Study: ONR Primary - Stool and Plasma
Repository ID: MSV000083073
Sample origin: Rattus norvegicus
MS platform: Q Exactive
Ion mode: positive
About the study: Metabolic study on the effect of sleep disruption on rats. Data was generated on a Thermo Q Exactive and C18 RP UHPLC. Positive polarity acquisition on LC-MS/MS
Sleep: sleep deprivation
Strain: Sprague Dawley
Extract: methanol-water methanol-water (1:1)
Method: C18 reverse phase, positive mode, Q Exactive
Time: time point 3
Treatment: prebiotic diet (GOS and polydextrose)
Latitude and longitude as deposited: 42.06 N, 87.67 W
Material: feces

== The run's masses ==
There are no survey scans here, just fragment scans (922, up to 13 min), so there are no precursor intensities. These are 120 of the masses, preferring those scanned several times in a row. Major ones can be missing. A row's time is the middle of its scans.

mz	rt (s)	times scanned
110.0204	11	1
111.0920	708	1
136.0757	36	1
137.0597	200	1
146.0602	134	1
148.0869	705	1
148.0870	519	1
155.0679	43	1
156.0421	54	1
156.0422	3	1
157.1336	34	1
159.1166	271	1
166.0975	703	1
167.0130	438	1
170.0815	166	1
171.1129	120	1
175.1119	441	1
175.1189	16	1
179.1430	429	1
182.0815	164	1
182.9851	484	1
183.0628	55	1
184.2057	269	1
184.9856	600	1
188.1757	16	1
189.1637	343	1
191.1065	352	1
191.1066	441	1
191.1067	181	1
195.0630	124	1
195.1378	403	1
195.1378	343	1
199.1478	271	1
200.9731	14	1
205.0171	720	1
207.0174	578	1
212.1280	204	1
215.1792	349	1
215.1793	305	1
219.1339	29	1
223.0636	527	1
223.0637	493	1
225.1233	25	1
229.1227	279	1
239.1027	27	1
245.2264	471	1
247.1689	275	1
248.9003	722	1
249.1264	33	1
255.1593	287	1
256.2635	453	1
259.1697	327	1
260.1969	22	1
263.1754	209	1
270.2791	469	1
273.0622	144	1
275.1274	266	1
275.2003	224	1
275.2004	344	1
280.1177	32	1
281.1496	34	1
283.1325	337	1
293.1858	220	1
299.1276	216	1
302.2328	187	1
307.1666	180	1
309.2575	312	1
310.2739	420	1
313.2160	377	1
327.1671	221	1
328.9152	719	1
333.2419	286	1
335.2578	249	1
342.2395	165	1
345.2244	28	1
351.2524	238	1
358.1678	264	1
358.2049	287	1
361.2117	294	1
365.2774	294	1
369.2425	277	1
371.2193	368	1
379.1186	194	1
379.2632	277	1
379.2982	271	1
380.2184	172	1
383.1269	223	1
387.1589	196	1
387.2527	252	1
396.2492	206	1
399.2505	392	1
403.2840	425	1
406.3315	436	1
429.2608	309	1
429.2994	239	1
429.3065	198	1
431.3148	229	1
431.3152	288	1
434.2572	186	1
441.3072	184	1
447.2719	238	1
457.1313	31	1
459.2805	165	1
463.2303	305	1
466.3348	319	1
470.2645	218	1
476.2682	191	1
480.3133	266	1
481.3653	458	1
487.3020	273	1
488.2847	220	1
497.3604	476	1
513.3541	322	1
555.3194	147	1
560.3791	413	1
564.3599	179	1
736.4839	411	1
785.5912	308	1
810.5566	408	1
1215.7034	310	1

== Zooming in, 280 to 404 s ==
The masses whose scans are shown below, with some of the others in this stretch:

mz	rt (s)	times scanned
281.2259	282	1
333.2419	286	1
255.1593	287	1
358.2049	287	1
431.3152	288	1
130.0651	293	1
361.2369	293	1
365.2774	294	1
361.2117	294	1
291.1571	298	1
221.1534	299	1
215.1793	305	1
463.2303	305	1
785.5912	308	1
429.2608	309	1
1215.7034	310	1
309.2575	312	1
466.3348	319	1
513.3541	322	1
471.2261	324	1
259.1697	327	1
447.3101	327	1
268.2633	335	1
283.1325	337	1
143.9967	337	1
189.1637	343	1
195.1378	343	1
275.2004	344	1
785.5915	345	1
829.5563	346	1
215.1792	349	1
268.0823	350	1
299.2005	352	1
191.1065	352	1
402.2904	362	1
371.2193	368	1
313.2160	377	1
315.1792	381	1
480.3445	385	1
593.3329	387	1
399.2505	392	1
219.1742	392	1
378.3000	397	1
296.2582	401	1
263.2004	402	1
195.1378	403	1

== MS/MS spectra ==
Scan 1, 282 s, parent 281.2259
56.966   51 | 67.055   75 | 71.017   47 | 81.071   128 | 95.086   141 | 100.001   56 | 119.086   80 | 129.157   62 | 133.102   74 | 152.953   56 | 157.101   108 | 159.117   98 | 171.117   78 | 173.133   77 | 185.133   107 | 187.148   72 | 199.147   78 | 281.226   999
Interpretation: Best ion formula, uncertain: C21H29+.
Structure candidates, most likely first:
- C=C1CCC2C3CC=C4C=C(C)CCC4(C)C3=CCC12C as [M+H]+ (0.11)
- pregnenolone, CC(=O)C1CCC2C3CC=C4CC(O)CCC4(C)C3CCC12C as [M+H-2H2O]+ (0.05)
- C=C1C=C2CCC3C(=CCC4(C)C(=C)CCC34)C2(C)CC1 as [M+H]+ (0.03)
- something else (0.81)
Peak formulas, by exact mass:
- m/z 281.226 C21H29+ (precursor)
- m/z 187.148 C14H19+ (C7H10 lost)
- m/z 185.133 C14H17+ (C7H12 lost)
- m/z 173.133 C13H17+
- m/z 171.117 C13H15+
- m/z 159.117 C12H15+
- m/z 157.101 C12H13+
- m/z 133.102 C10H13+
- m/z 119.086 C9H11+
- m/z 95.086 C7H11+
- m/z 81.071 C6H9+
- m/z 67.055 C5H7+

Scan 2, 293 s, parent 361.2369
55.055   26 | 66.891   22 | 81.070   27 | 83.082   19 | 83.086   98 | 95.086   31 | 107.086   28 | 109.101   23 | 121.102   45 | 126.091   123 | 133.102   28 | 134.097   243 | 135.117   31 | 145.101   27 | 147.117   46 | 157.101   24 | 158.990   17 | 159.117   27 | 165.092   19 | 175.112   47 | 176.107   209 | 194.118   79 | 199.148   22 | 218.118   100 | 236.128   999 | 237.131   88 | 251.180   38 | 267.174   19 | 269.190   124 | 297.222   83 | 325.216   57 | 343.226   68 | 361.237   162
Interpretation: Composition C22H33O4+; not identified further. A better scan would help confirm this. Some main peaks are unassigned, so the spectrum may be mixed.

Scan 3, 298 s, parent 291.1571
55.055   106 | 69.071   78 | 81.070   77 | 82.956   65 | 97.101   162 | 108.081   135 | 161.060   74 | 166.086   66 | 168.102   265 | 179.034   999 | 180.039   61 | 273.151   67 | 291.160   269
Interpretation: Fragments with one fitting formula: 108.081 C7H10N+, 97.101 C7H13+, 81.070 C6H9+. No formula scored well. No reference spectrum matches.

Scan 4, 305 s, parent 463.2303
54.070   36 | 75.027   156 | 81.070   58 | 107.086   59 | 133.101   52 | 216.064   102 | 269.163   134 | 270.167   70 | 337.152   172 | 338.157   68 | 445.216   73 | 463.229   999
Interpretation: Best ion formula, uncertain: C23H36NaO8+. A better scan would help confirm this.

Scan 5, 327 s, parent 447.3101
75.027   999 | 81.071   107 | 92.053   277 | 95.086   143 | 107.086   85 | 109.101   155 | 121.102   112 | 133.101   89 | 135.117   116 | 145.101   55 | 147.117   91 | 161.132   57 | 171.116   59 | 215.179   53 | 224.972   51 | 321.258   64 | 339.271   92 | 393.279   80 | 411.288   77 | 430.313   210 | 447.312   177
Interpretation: Best ion formula, uncertain: C27H43O5+. This ion alone may not settle the call. Some main peaks are unassigned, so the spectrum may be mixed.

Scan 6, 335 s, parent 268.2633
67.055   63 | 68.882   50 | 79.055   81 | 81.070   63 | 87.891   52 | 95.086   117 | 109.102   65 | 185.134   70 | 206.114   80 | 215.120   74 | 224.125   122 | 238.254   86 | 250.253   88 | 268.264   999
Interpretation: Best ion formula, uncertain: C17H34NO+.
Peak formulas, by exact mass:
- m/z 268.264 C17H34NO+ (precursor)
- m/z 250.253 C17H32N+ (H2O lost)
- m/z 238.254 C16H32N+ (CH2O lost)
- m/z 109.102 C8H13+
- m/z 95.086 C7H11+
- m/z 81.070 C6H9+
- m/z 79.055 C6H7+
- m/z 67.055 C5H7+

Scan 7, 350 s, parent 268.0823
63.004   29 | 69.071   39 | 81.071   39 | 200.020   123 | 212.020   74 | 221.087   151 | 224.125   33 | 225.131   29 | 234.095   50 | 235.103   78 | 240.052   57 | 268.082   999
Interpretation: Losses from the precursor: C2H4 to 240.052, H2S to 234.095, C4H8 to 212.020, C5H8 to 200.020. Tentative formulas, best first: C13H18NOS2+ 0.73. Top candidate: [M+H]+ of C13H17NOS2. Assuming C13H18NOS2+: assigned product ions: 240.052 C11H14NOS2+, 234.095 C13H16NOS+, 212.020 C9H10NOS2+, 200.020 C8H10NOS2+, 81.071 C6H9+, 69.071 C5H9+. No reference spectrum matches.

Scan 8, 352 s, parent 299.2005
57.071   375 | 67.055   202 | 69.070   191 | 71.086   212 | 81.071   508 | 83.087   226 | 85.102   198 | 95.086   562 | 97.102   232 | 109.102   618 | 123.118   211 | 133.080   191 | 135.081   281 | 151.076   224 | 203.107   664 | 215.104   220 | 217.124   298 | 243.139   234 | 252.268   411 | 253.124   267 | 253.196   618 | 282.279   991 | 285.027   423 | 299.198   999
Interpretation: Best ion formula, uncertain: C20H27O2+.
Peak formulas, by exact mass:
- m/z 299.198 C20H27O2+ (precursor)
- m/z 253.196 C19H25+ (CH2O2 lost)
- m/z 243.139 C16H19O2+ (C4H8 lost)
- m/z 203.107 C13H15O2+ (C7H12 lost)
- m/z 151.076 C9H11O2+
- m/z 135.081 C9H11O+
- m/z 123.118 C9H15+
- m/z 109.102 C8H13+
- m/z 97.102 C7H13+
- m/z 95.086 C7H11+
- m/z 85.102 C6H13+
- m/z 83.087 C6H11+
- m/z 81.071 C6H9+
- m/z 71.086 C5H11+
- m/z 69.070 C5H9+
- m/z 67.055 C5H7+
- m/z 57.071 C4H9+

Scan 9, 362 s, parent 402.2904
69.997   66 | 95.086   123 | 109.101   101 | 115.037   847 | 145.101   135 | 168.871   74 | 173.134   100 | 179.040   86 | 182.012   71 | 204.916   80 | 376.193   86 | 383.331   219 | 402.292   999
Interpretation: Ion C20H42NaO6+, likely [M+Na]+ of C20H42O6; structure open. What was isolated is the M+1 isotope of that ion.

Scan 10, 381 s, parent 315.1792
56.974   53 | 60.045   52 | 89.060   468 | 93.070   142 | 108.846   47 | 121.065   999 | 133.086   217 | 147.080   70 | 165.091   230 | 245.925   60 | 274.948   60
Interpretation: Likely 2-[2-[2-[2-(2-phenoxyethoxy)ethoxy]ethoxy]ethoxy]ethanol, OCCOCCOCCOCCOCCOc1ccccc1 (C16H26O6, [M+H]+).
Structure candidates for C16H26O6 [M+H]+, most likely first:
- 2-[2-[2-[2-(2-phenoxyethoxy)ethoxy]ethoxy]ethoxy]ethanol, OCCOCCOCCOCCOCCOc1ccccc1 (0.72)
- something else (0.28)
Peak formulas, by exact mass:
- m/z 165.091 C10H13O2+ (piece *CCOCCOc1ccccc1)
- m/z 147.080 C10H11O+
- m/z 133.086 C6H13O3+ (piece *CCOCCOCCO)
- m/z 121.065 C8H9O+ (piece *CCOc1ccccc1)
- m/z 93.070 C7H9+
- m/z 89.060 C4H9O2+ (piece *CCOCCO)

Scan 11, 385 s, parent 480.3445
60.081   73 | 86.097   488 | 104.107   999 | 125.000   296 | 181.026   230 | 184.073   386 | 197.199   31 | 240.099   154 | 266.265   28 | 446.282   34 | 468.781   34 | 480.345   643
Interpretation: Ion C24H51NO6P+, likely [M+H]+ of C24H50NO6P; structure open.
Peak formulas, by exact mass:
- m/z 480.345 C24H51NO6P+ (precursor)
- m/z 240.099 C8H19NO5P+
- m/z 184.073 C5H15NO4P+
- m/z 181.026 C5H10O5P+
- m/z 125.000 C2H6O4P+
- m/z 104.107 C5H14NO+
- m/z 86.097 C5H12N+
- m/z 60.081 C3H10N+

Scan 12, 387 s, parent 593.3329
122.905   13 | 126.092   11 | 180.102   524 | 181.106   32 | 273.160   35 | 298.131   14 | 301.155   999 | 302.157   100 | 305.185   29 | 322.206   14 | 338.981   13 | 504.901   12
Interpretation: Composition C33H45N4O6+; not identified further.
Peak formulas, by exact mass:
- m/z 301.155 C17H21N2O3+
- m/z 180.102 C10H14NO2+

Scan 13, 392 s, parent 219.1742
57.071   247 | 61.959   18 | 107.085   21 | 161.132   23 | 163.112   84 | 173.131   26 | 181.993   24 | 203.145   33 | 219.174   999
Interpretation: Ion C15H23O+, likely [M+H]+ of C15H22O; structure open.
Structure candidates for C15H22O [M+H]+, most likely first:
- 3,5-Di-tert-butylbenzaldehyde, CC(C)(C)c1cc(C=O)cc(C(C)(C)C)c1 (0.13)
- something else (0.87)
Peak formulas, by exact mass:
- m/z 219.174 C15H23O+ (precursor)
- m/z 163.112 C11H15O+ (C4H8 lost)
- m/z 161.132 C12H17+ (C3H6O lost)
- m/z 107.085 C8H11+
- m/z 57.071 C4H9+

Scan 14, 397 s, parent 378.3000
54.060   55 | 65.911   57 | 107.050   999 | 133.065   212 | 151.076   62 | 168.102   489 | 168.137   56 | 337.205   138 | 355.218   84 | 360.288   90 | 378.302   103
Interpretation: Composition C23H40NO3+; not identified further.
Peak formulas, by exact mass:
- m/z 378.302 C23H40NO3+ (precursor)
- m/z 168.102 C9H14NO2+
- m/z 151.076 C9H11O2+
- m/z 133.065 C9H9O+
- m/z 107.050 C7H7O+

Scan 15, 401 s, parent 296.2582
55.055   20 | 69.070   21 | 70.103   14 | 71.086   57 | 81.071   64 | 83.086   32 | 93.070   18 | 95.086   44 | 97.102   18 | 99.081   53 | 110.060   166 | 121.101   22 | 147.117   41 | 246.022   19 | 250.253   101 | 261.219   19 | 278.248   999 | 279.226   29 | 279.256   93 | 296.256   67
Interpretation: Ion C18H34NO2+, likely [M+H]+ of C18H33NO2; structure open.
Peak formulas, by exact mass:
- m/z 296.256 C18H34NO2+ (precursor)
- m/z 278.248 C18H32NO+ (H2O lost)
- m/z 250.253 C17H32N+ (CH2O2 lost)
- m/z 147.117 C11H15+
- m/z 110.060 C6H8NO+
- m/z 99.081 C6H11O+
- m/z 95.086 C7H11+
- m/z 81.071 C6H9+
- m/z 71.086 C5H11+

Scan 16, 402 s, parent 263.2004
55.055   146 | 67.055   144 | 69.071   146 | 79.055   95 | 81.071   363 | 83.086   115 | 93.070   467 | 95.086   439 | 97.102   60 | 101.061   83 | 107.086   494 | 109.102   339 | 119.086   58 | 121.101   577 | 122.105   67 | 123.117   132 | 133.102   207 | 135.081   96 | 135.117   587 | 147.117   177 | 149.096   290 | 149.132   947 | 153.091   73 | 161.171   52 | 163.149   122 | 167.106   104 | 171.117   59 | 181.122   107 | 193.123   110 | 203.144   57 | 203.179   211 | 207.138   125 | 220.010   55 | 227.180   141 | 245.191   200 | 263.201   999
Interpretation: Composition C17H27O2+; not identified further.
Peak formulas, by exact mass:
- m/z 263.201 C17H27O2+ (precursor)
- m/z 245.191 C17H25O+ (H2O lost)
- m/z 227.180 C17H23+ (2 H2O lost)
- m/z 207.138 C13H19O2+ (C4H8 lost)
- m/z 203.179 C15H23+ (C2H4O2 lost)
- m/z 203.144 C14H19O+ (C3H8O lost)
- m/z 193.123 C12H17O2+ (C5H10 lost)
- m/z 181.122 C11H17O2+ (C6H10 lost)
- m/z 167.106 C10H15O2+ (C7H12 lost)
- m/z 163.149 C12H19+
- m/z 153.091 C9H13O2+
- m/z 149.132 C11H17+
- m/z 149.096 C10H13O+
- m/z 147.117 C11H15+
- m/z 135.117 C10H15+
- m/z 135.081 C9H11O+
- m/z 133.102 C10H13+
- m/z 123.117 C9H15+
- m/z 121.101 C9H13+
- m/z 119.086 C9H11+
- m/z 109.102 C8H13+
- m/z 107.086 C8H11+
- m/z 101.061 C5H9O2+
- m/z 97.102 C7H13+
- m/z 95.086 C7H11+
- m/z 93.070 C7H9+
- m/z 83.086 C6H11+
- m/z 81.071 C6H9+
- m/z 79.055 C6H7+
- m/z 69.071 C5H9+
- m/z 67.055 C5H7+
- m/z 55.055 C4H7+

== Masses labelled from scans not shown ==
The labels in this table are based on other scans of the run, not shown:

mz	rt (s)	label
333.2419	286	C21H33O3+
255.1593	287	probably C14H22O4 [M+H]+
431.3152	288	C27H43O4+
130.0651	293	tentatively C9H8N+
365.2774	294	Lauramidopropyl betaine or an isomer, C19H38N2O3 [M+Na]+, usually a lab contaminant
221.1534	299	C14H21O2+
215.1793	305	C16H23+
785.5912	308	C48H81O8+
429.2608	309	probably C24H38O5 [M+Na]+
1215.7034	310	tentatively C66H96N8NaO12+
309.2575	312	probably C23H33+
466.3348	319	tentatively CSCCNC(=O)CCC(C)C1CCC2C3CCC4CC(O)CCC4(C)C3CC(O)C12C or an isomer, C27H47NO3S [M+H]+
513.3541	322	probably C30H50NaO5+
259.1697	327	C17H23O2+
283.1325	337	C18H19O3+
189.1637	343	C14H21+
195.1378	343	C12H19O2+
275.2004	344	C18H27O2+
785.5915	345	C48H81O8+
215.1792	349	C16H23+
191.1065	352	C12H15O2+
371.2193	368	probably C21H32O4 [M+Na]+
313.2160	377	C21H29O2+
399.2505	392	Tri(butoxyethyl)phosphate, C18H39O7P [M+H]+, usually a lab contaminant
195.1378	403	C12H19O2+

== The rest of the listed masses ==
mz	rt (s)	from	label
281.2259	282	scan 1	tentatively C21H29+
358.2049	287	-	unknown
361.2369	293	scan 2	probably C22H33O4+ (the spectrum may be mixed)
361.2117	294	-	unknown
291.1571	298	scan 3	unknown
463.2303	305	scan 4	tentatively C23H36NaO8+
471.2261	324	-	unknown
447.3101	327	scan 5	tentatively C27H43O5+ (the spectrum may be mixed)
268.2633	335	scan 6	tentatively C17H34NO+
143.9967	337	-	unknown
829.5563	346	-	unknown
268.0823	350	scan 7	unknown
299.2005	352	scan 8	tentatively C20H27O2+
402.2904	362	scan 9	perhaps an isotope peak of C20H42NaO6+
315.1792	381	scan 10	likely 2-[2-[2-[2-(2-phenoxyethoxy)ethoxy]ethoxy]ethoxy]ethanol, C16H26O6 [M+H]+, usually a lab contaminant
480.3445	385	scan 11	probably C24H50NO6P [M+H]+
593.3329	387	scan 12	C33H45N4O6+
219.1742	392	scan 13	probably C15H22O [M+H]+
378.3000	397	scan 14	C23H40NO3+
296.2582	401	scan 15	probably C18H33NO2 [M+H]+
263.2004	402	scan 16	C17H27O2+